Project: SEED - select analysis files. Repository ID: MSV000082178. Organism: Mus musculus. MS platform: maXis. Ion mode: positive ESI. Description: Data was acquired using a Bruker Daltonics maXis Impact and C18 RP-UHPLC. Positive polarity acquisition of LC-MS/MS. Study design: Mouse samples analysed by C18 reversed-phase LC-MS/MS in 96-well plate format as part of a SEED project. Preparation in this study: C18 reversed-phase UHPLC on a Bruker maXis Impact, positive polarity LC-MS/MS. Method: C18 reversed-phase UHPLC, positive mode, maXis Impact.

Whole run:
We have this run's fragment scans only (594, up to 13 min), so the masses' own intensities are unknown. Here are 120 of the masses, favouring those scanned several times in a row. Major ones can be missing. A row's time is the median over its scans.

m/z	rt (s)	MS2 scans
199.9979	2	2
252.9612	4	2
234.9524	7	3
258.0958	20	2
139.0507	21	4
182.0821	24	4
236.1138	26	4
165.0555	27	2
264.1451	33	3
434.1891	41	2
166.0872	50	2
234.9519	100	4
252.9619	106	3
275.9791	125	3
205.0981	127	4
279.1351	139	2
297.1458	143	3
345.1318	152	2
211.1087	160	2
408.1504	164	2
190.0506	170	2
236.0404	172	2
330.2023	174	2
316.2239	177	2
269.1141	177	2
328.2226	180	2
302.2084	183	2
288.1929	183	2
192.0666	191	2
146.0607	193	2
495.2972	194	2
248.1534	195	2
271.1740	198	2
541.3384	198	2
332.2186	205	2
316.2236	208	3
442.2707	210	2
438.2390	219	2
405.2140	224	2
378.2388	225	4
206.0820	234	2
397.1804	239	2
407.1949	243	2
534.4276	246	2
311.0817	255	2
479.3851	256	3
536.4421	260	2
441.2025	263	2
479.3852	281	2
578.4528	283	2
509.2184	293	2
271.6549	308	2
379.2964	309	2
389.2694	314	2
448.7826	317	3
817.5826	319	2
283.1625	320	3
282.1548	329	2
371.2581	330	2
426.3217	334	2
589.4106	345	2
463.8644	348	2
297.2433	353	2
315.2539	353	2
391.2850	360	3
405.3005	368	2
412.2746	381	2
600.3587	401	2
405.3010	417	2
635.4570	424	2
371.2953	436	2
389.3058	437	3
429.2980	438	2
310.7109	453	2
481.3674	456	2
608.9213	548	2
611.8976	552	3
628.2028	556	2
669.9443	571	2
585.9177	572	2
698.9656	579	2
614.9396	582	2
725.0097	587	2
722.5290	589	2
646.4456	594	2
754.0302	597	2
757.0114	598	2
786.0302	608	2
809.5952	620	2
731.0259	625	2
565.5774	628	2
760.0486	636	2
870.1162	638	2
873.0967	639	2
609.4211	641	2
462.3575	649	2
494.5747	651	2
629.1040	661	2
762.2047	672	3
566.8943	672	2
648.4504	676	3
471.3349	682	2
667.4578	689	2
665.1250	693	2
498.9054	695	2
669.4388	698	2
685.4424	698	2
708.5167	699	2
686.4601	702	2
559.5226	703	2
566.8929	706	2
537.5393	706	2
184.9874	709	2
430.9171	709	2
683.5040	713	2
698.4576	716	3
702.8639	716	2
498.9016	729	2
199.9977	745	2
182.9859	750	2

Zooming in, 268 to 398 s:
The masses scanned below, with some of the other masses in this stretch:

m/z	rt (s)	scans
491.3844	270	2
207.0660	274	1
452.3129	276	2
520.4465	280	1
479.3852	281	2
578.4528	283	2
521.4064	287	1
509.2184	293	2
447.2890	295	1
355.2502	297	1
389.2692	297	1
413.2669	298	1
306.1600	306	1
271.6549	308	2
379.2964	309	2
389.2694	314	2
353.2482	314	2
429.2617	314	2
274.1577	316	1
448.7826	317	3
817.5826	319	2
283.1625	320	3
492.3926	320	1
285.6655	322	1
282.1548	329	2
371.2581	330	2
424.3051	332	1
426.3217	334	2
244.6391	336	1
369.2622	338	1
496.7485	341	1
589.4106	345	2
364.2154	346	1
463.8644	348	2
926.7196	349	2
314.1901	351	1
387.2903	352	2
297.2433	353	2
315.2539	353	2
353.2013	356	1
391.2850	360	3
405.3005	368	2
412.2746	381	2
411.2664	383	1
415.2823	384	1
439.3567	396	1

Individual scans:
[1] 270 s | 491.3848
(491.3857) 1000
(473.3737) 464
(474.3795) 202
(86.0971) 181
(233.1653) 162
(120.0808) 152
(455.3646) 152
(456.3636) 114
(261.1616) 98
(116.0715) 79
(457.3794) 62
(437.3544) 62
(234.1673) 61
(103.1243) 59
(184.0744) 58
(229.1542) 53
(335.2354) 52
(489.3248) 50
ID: Ion formula probably C29H51N2O4+.
Peaks:
  m/z 491.3857 precursor
  m/z 473.3737 C29H49N2O3+ loss of H2O
  m/z 455.3646 C29H47N2O2+ loss of 2 H2O
  m/z 437.3544 C29H45N2O+ loss of 3 H2O
  m/z 335.2354 C19H31N2O3+ loss of C10H20O
  m/z 261.1616 C15H21N2O2+
  m/z 233.1653 C14H21N2O+
  m/z 229.1542 C11H21N2O3+
  m/z 120.0808 C8H10N+
  m/z 116.0715 C5H10NO2+
  m/z 103.1243 C5H15N2+
  m/z 86.0971 C5H12N+

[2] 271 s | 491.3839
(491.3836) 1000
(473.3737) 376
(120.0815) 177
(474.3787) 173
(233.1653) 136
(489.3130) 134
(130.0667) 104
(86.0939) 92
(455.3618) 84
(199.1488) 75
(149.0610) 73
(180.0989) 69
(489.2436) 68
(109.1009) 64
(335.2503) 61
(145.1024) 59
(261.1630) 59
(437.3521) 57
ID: Ion formula probably C29H51N2O4+. A better scan would help confirm this.
Peaks:
  m/z 491.3836 precursor
  m/z 473.3737 C29H49N2O3+ loss of H2O
  m/z 455.3618 C29H47N2O2+ loss of 2 H2O
  m/z 437.3521 C29H45N2O+ loss of 3 H2O
  m/z 261.1630 C20H21+
  m/z 233.1653 C14H21N2O+
  m/z 199.1488 C15H19+
  m/z 149.0610 C9H9O2+
  m/z 145.1024 C11H13+
  m/z 130.0667 C9H8N+
  m/z 120.0815 C8H10N+
  m/z 109.1009 C8H13+

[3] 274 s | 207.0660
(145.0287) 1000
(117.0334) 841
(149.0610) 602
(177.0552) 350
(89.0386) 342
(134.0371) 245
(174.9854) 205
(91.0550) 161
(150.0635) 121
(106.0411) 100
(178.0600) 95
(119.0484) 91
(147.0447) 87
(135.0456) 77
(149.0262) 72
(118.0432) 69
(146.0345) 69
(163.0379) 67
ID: Level 3: related to the [M+H]+ ion of IsoFerulic acid, COc1ccc(C=CC(=O)O)cc1O, with +C (+12.0000 Da). Likely C11H10O4, observed as [M+H]+. The link is tentative.
Peaks:
  m/z 177.0552 C10H9O3+ loss of CH2O
  m/z 149.0610 C9H9O2+ loss of C2H2O2
  m/z 147.0447 C9H7O2+ loss of C2H4O2
  m/z 145.0287 C9H5O2+ loss of C2H6O2
  m/z 135.0456 C8H7O2+ loss of C3H4O2
  m/z 119.0484 C8H7O+ loss of C3H4O3
  m/z 117.0334 C8H5O+ loss of C3H6O3
  m/z 91.0550 C7H7+ loss of C4H4O4
  m/z 89.0386 C7H5+ loss of C4H6O4

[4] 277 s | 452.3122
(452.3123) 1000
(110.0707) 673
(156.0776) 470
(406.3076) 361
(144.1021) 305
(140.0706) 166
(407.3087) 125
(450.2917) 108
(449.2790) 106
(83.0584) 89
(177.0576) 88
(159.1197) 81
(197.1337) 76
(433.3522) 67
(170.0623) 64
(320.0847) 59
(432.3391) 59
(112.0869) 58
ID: C24H42N3O5+; most likely C24H41N3O5 as [M+H]+. No structure assigned. A better scan would help confirm this.
Possible structures for C24H41N3O5 [M+H]+ (probability):
  0.09 O=C(O)CCCCCCCCCCCCCCCCC(=O)NC(Cc1cnc[nH]1)C(=O)O (in silico)
  0.05 O=C(CCCCCCCC1OC1CCCCCCCCO)NC(Cc1cnc[nH]1)C(=O)O (in silico)
  0.86 none of these
Peaks:
  m/z 452.3123 precursor
  m/z 406.3076 C23H40N3O3+ loss of CH2O2
  m/z 197.1337 C15H17+
  m/z 156.0776 C6H10N3O2+
  m/z 144.1021 C7H14NO2+
  m/z 140.0706 C7H10NO2+
  m/z 112.0869 C5H10N3+
  m/z 110.0707 C5H8N3+

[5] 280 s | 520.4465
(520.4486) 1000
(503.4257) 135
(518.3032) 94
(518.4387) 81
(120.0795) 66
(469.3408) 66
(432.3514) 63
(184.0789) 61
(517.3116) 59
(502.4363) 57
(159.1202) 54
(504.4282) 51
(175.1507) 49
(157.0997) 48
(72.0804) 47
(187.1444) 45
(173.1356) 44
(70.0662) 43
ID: Ion formula probably C31H58N3O3+.

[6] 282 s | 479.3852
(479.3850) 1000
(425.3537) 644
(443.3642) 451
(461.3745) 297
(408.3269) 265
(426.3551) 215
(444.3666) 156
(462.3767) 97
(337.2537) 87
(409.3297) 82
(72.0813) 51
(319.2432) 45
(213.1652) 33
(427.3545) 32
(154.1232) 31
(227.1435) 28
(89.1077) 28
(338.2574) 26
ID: Formula C28H50N2O4, ion [M+H]+. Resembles Putrescine-CA (CC(CCC(=O)NCCCCN)C1CCC2C3C(O)CC4CC(O)CCC4(C)C3CC(O)C12C) but not peak for peak; possibly an isomer.
Peaks:
  m/z 479.3850 precursor
  m/z 461.3745 C28H49N2O3+ loss of H2O
  m/z 443.3642 C28H47N2O2+ loss of 2 H2O
  m/z 425.3537 C28H45N2O+ loss of 3 H2O
  m/z 408.3269 C28H42NO+
  m/z 227.1435 C16H19O+
  m/z 213.1652 C16H21+
  m/z 154.1232 C9H16NO+
  m/z 89.1077 C4H13N2+
  m/z 72.0813 C4H10N+

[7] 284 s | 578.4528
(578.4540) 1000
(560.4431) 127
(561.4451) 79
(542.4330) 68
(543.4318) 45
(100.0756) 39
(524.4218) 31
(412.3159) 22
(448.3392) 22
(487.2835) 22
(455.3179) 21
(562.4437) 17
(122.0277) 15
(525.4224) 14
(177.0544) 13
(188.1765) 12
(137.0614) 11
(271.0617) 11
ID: C33H60N3O5+; most likely C33H59N3O5 as [M+H]+. No structure assigned.
Possible structures for C33H59N3O5 [M+H]+ (probability):
  0.25 CC(=O)NCCCCNCCCNC(=O)CCC(C)C1CCC2C3C(O)C(O)C4CC(O)CCC4(C)C3CCC12C
  0.17 N-acetyl-spermidine-CA, CC(=O)NCCCCNCCCNC(=O)CCC(C)C1CCC2C3C(O)CC4CC(O)CCC4(C)C3CC(O)C12C
  0.11 CC(=O)NCCCNCCCCNC(=O)CCC(C)C1CCC2C3C(O)CC4CC(O)CCC4(C)C3CC(O)C12C (in silico)
  0.47 none of these
Peaks:
  m/z 578.4540 precursor
  m/z 560.4431 C33H58N3O4+ loss of H2O
  m/z 542.4330 C33H56N3O3+ loss of 2 H2O
  m/z 524.4218 C33H54N3O2+ loss of 3 H2O
  m/z 412.3159 C22H42N3O4+ loss of C11H18O
  m/z 188.1765 C9H22N3O+
  m/z 177.0544 C10H9O3+
  m/z 137.0614 C8H9O2+
  m/z 100.0756 C5H10NO+

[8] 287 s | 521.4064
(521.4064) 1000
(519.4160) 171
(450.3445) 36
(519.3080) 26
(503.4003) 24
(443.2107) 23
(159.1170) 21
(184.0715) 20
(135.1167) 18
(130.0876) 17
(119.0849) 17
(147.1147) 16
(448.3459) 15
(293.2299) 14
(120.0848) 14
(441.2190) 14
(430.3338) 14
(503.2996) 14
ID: By mass alone: 130.0876 C6H12NO2+. No formula scored well. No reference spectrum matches.

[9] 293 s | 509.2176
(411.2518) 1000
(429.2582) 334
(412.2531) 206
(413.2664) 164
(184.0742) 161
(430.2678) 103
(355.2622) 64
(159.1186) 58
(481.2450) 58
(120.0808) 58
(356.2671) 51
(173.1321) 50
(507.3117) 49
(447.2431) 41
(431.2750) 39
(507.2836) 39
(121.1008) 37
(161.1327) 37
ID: C24H38NaO8S+; most likely C24H38O8S as [M+Na]+. No structure assigned.
Possible structures for C24H38O8S [M+Na]+ (probability):
  0.13 CC(CCC(=O)O)C1CCC2C3C(O)CC4CC(OS(=O)(=O)O)CCC4(C)C3CC(=O)C12C (in silico)
  0.13 CC(CCC(=O)O)C1CCC2C3C(OS(=O)(=O)O)CC4CC(=O)CCC4(C)C3CC(O)C12C
  0.03 CC(CCC(=O)O)C1CCC2C3C(=O)CC4CC(O)CCC4(C)C3CC(OS(=O)(=O)O)C12C (in silico)
  0.71 none of these
Peaks:
  m/z 413.2664 C24H38NaO4+ loss of O4S
  m/z 411.2518 C24H36NaO4+ loss of H2O4S
  m/z 355.2622 C22H36NaO2+ loss of C2H2O6S
  m/z 159.1186 C12H15+

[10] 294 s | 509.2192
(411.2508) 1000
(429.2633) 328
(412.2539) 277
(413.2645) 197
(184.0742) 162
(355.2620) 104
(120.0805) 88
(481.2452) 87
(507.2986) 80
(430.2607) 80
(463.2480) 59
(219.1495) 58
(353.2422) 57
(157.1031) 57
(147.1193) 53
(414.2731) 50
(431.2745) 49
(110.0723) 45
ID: Ion formula probably C24H38NaO8S+. A better scan would help confirm this.
Peaks:
  m/z 429.2633 C24H38NaO5+ loss of SO3
  m/z 413.2645 C24H38NaO4+ loss of O4S
  m/z 411.2508 C24H36NaO4+ loss of H2O4S
  m/z 355.2620 C22H36NaO2+ loss of C2H2O6S

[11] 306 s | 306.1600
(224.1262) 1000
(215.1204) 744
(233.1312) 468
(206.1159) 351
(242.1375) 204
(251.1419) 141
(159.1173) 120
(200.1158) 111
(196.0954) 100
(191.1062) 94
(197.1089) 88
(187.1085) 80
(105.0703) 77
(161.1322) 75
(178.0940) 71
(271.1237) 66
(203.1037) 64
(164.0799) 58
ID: By mass alone: 159.1173 C12H15+, 105.0703 C8H9+. No formula scored well. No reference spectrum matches.

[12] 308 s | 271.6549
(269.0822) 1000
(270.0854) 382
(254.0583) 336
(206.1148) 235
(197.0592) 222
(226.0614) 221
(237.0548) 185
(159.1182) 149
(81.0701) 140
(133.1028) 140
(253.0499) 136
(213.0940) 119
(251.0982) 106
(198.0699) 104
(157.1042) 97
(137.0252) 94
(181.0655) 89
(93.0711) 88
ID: No formula scored well. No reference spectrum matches.

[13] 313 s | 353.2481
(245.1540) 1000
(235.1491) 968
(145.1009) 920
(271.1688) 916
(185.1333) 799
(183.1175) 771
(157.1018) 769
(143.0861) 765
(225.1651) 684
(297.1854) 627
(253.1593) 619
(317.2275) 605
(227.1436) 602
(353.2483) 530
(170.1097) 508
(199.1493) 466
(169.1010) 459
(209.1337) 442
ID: The ion is C24H33O2+. Likely class: Steroids and steroid derivatives.
Peaks:
  m/z 353.2483 precursor
  m/z 317.2275 C24H29+ loss of 2 H2O
  m/z 297.1854 C20H25O2+ loss of C4H8
  m/z 271.1688 C18H23O2+ loss of C6H10
  m/z 253.1593 C18H21O+ loss of C6H12O
  m/z 245.1540 C16H21O2+ loss of C8H12
  m/z 235.1491 C18H19+ loss of C6H14O2
  m/z 227.1436 C16H19O+ loss of C8H14O
  m/z 225.1651 C17H21+ loss of C7H12O2
  m/z 209.1337 C16H17+ loss of C8H16O2
  m/z 199.1493 C15H19+ loss of C9H14O2
  m/z 185.1333 C14H17+ loss of C10H16O2
  m/z 183.1175 C14H15+ loss of C10H18O2
  m/z 169.1010 C13H13+ loss of C11H20O2
  m/z 157.1018 C12H13+ loss of C12H20O2
  m/z 145.1009 C11H13+
  m/z 143.0861 C11H11+

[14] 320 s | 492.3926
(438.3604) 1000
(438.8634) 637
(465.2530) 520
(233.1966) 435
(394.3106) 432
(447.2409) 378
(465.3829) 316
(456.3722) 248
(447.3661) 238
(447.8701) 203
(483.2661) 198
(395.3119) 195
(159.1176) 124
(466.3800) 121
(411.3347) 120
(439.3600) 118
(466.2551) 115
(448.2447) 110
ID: Precursor loses HCN to 465.3829, 2 H2O to 456.3722, 3 H2O to 438.3604. By mass alone: 159.1176 C12H15+. No formula scored well. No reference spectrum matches.

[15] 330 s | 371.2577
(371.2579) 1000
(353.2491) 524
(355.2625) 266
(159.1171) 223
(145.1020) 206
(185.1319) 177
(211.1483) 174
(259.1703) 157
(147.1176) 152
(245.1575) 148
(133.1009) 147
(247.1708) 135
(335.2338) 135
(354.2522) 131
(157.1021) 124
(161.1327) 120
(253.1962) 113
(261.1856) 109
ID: The ion is C24H35O3+. Likely class: Steroids and steroid derivatives. May be an in-source fragment.
Peaks:
  m/z 371.2579 precursor
  m/z 353.2491 C24H33O2+ loss of H2O
  m/z 261.1856 C17H25O2+ loss of C7H10O
  m/z 259.1703 C17H23O2+ loss of C7H12O
  m/z 253.1962 C19H25+ loss of C5H10O3
  m/z 247.1708 C16H23O2+ loss of C8H12O
  m/z 211.1483 C16H19+ loss of C8H16O3
  m/z 185.1319 C14H17+ loss of C10H18O3
  m/z 161.1327 C12H17+
  m/z 159.1171 C12H15+
  m/z 157.1021 C12H13+
  m/z 147.1176 C11H15+
  m/z 145.1020 C11H13+
  m/z 133.1009 C10H13+

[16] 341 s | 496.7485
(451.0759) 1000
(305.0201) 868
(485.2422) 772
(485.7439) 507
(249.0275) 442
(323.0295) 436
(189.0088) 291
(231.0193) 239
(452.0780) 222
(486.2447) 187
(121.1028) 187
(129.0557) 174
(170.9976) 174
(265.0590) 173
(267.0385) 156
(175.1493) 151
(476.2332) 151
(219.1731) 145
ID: By mass alone: 121.1028 C9H13+. No formula scored well. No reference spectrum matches.

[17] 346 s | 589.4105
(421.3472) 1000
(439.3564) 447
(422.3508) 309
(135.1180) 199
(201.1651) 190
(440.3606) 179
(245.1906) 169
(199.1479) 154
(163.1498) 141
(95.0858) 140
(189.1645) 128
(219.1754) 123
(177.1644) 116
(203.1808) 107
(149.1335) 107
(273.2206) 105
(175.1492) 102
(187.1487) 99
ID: C35H57O7+; most likely C35H56O7 as [M+H]+. No structure assigned.
Peaks:
  m/z 439.3564 C30H47O2+ loss of C5H10O5
  m/z 421.3472 C30H45O+ loss of C5H12O6
  m/z 273.2206 C19H29O+
  m/z 245.1906 C17H25O+
  m/z 219.1754 C15H23O+
  m/z 203.1808 C15H23+
  m/z 201.1651 C15H21+
  m/z 199.1479 C15H19+
  m/z 189.1645 C14H21+
  m/z 187.1487 C14H19+
  m/z 177.1644 C13H21+
  m/z 175.1492 C13H19+
  m/z 163.1498 C12H19+
  m/z 149.1335 C11H17+
  m/z 135.1180 C10H15+
  m/z 95.0858 C7H11+

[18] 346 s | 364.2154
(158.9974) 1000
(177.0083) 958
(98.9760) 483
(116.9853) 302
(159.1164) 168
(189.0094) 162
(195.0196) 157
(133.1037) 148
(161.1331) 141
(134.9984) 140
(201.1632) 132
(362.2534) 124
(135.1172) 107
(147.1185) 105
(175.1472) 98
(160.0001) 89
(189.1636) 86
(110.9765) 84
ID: By mass alone: 161.1331 C12H17+, 147.1185 C11H15+, 135.1172 C10H15+. No formula scored well. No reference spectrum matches.

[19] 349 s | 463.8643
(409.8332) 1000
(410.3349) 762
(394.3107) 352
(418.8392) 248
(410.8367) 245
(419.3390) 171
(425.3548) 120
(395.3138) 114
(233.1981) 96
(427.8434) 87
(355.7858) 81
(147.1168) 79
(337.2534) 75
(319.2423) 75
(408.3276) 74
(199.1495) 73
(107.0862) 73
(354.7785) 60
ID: Precursor loses 3 H2O to 409.8332. By mass alone: 107.0862 C8H11+. No formula scored well. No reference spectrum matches.

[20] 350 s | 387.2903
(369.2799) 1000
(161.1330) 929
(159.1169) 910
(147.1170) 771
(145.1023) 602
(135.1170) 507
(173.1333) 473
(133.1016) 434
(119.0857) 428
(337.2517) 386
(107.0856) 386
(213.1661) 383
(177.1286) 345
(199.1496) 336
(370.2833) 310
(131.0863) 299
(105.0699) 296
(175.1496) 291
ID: Likely COC(=O)CCC(C)C1CCC2C3C(O)C(O)C4CC(O)CCC4(C)C3CCC12C or a close isomer (C25H42O5, [M+H-2H2O]+).
Possible structures (probability):
  0.23 COC(=O)CCC(C)C1CCC2C3C(O)C(O)C4CC(O)CCC4(C)C3CCC12C as [M+H-2H2O]+
  0.08 COC(=O)CCC(C)C1CCC2C3C(O)CC4(O)CC(O)CCC4(C)C3CCC12C as [M+H-2H2O]+
  0.04 COC(=O)CCC(C)C1CCC2C3CC(=O)C4CC(O)CCC4(C)C3CCC12C as [M+H-H2O]+
  0.65 none of these
Peaks:
  m/z 369.2799 C25H37O2+ loss of H2O
  m/z 337.2517 C24H33O+
  m/z 213.1661 C16H21+ loss of C9H18O3
  m/z 199.1496 C15H19+ loss of C10H20O3
  m/z 177.1286 C12H17O+
  m/z 175.1496 C13H19+
  m/z 173.1333 C13H17+
  m/z 161.1330 C12H17+
  m/z 159.1169 C12H15+
  m/z 147.1170 C11H15+
  m/z 145.1023 C11H13+
  m/z 135.1170 C10H15+
  m/z 133.1016 C10H13+
  m/z 131.0863 C10H11+
  m/z 119.0857 C9H11+
  m/z 107.0856 C8H11+
  m/z 105.0699 C8H9+

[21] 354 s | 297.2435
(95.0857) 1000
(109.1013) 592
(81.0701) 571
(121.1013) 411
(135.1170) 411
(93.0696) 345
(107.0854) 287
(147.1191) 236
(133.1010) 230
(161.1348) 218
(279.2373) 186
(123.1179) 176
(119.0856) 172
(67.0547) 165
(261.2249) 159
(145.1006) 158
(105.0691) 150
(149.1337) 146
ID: The ion is C18H33O3+.
Peaks:
  m/z 149.1337 C11H17+ loss of C7H16O3
  m/z 145.1006 C11H13+
  m/z 135.1170 C10H15+ loss of C8H18O3
  m/z 133.1010 C10H13+
  m/z 123.1179 C9H15+ loss of C9H18O3
  m/z 121.1013 C9H13+ loss of C9H20O3
  m/z 119.0856 C9H11+
  m/z 109.1013 C8H13+ loss of C10H20O3
  m/z 107.0854 C8H11+ loss of C10H22O3
  m/z 105.0691 C8H9+
  m/z 95.0857 C7H11+
  m/z 93.0696 C7H9+
  m/z 81.0701 C6H9+
  m/z 67.0547 C5H7+

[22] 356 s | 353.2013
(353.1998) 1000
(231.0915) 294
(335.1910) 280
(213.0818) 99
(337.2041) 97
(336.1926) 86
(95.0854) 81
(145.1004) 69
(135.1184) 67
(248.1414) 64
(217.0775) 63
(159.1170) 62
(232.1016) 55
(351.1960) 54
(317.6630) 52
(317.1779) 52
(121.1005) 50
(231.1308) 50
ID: Precursor loses H2O to 335.1910. By mass alone: 159.1170 C12H15+, 135.1184 C10H15+, 95.0854 C7H11+. Formula candidates: C17H29N4O2S+ 0.10. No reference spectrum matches.

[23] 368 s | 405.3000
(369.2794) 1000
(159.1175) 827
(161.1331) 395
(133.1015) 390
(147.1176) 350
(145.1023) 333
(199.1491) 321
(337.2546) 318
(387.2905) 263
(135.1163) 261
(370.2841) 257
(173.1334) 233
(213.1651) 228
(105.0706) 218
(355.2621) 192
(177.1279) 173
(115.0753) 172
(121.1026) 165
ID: C25H41O4+; most likely C25H40O4 as [M+H]+. No structure assigned. Likely class: Steroids and steroid derivatives.
Possible structures for C25H40O4 [M+H]+ (probability):
  0.24 COC(=O)CCC(C)C1CCC2C3C(=O)CC4CC(O)CCC4(C)C3CCC12C
  0.08 COC(=O)CCC(C)C1CCC2C3CC(=O)C4CC(O)CCC4(C)C3CCC12C
  0.68 none of these
Peaks:
  m/z 387.2905 C25H39O3+ loss of H2O
  m/z 369.2794 C25H37O2+ loss of 2 H2O
  m/z 355.2621 C24H35O2+
  m/z 337.2546 C24H33O+
  m/z 213.1651 C16H21+ loss of C9H20O4
  m/z 199.1491 C15H19+
  m/z 177.1279 C12H17O+
  m/z 173.1334 C13H17+
  m/z 161.1331 C12H17+
  m/z 159.1175 C12H15+
  m/z 147.1176 C11H15+
  m/z 145.1023 C11H13+
  m/z 135.1163 C10H15+
  m/z 133.1015 C10H13+
  m/z 121.1026 C9H13+
  m/z 115.0753 C6H11O2+
  m/z 105.0706 C8H9+

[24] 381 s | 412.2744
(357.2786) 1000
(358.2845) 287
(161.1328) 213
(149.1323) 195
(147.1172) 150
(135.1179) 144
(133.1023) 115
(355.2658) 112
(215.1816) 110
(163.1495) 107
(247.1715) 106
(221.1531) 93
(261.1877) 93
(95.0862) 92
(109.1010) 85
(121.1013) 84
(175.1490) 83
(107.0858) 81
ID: By mass alone: 163.1495 C12H19+, 161.1328 C12H17+, 147.1172 C11H15+, 135.1179 C10H15+, 133.1023 C10H13+, 121.1013 C9H13+, 107.0858 C8H11+, 95.0862 C7H11+. No formula scored well. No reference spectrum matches.

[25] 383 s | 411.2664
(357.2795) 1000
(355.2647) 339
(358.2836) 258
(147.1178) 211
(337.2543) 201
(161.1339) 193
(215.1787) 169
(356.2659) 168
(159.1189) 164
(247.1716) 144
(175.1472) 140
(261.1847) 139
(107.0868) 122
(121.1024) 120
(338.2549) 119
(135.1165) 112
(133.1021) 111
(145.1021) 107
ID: By mass alone: 161.1339 C12H17+, 147.1178 C11H15+, 145.1021 C11H13+, 133.1021 C10H13+, 121.1024 C9H13+, 107.0868 C8H11+. No formula scored well. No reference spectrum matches.

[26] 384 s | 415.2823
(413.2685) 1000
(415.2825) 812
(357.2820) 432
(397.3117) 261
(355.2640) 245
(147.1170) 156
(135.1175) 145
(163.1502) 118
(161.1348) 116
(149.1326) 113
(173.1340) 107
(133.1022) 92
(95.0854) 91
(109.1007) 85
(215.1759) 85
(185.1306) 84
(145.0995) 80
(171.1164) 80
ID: The ion is C24H40NaO4+.

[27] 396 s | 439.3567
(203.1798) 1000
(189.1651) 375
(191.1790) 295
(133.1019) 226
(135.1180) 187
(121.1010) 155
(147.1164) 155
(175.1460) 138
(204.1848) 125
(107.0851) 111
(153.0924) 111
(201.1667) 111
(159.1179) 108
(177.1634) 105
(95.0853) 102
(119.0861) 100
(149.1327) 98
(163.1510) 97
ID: The ion is C30H47O2+. Likely class: Prenol lipids.
Peaks:
  m/z 203.1798 C15H23+
  m/z 191.1790 C14H23+
  m/z 189.1651 C14H21+
  m/z 177.1634 C13H21+
  m/z 159.1179 C12H15+
  m/z 153.0924 C9H13O2+
  m/z 149.1327 C11H17+
  m/z 147.1164 C11H15+
  m/z 135.1180 C10H15+
  m/z 133.1019 C10H13+
  m/z 121.1010 C9H13+
  m/z 119.0861 C9H11+
  m/z 107.0851 C8H11+
  m/z 95.0853 C7H11+

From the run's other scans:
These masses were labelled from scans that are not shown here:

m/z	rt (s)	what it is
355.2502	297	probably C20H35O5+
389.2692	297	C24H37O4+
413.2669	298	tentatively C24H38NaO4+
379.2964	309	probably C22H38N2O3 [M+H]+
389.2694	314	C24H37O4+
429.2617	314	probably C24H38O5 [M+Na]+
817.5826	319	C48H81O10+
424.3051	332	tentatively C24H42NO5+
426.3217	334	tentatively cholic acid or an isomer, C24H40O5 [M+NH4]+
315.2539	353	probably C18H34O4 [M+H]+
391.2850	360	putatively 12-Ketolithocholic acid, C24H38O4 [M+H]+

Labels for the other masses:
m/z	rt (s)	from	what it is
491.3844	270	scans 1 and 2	tentatively C29H51N2O4+
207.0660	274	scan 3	probably C11H10O4 [M+H]+
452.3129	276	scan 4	probably C24H41N3O5 [M+H]+
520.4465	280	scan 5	tentatively C31H58N3O3+
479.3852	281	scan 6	tentatively Putrescine-CA or an isomer, C28H50N2O4 [M+H]+
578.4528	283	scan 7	probably C33H59N3O5 [M+H]+
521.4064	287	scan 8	unassigned
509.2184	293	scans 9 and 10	probably C24H38O8S [M+Na]+
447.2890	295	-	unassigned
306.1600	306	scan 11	unassigned
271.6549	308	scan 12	unassigned
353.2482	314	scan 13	C24H33O2+
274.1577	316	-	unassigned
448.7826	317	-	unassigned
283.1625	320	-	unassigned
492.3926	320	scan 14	unassigned
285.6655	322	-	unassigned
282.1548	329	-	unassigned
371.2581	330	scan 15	C24H35O3+
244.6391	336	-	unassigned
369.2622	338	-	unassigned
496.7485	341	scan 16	unassigned
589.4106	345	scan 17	probably C35H56O7 [M+H]+
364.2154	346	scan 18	unassigned
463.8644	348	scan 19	unassigned
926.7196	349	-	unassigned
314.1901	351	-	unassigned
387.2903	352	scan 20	likely COC(=O)CCC(C)C1CCC2C3C(O)C(O)C4CC(O)CCC4(C)C3CCC12C or an isomer, C25H42O5 [M+H-2H2O]+
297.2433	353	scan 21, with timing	probably [M+H-H2O]+ of the molecule that gives 315.2539 (C18H34O4)
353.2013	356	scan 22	unassigned
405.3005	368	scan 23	probably C25H40O4 [M+H]+
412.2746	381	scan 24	unassigned
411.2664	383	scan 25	unassigned
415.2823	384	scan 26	probably C24H40NaO4+
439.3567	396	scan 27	C30H47O2+

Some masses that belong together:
- At 353 s, 2 masses probably come from one molecule, C18H34O4: 315.2539 [M+H]+ and 297.2433 [M+H-H2O]+.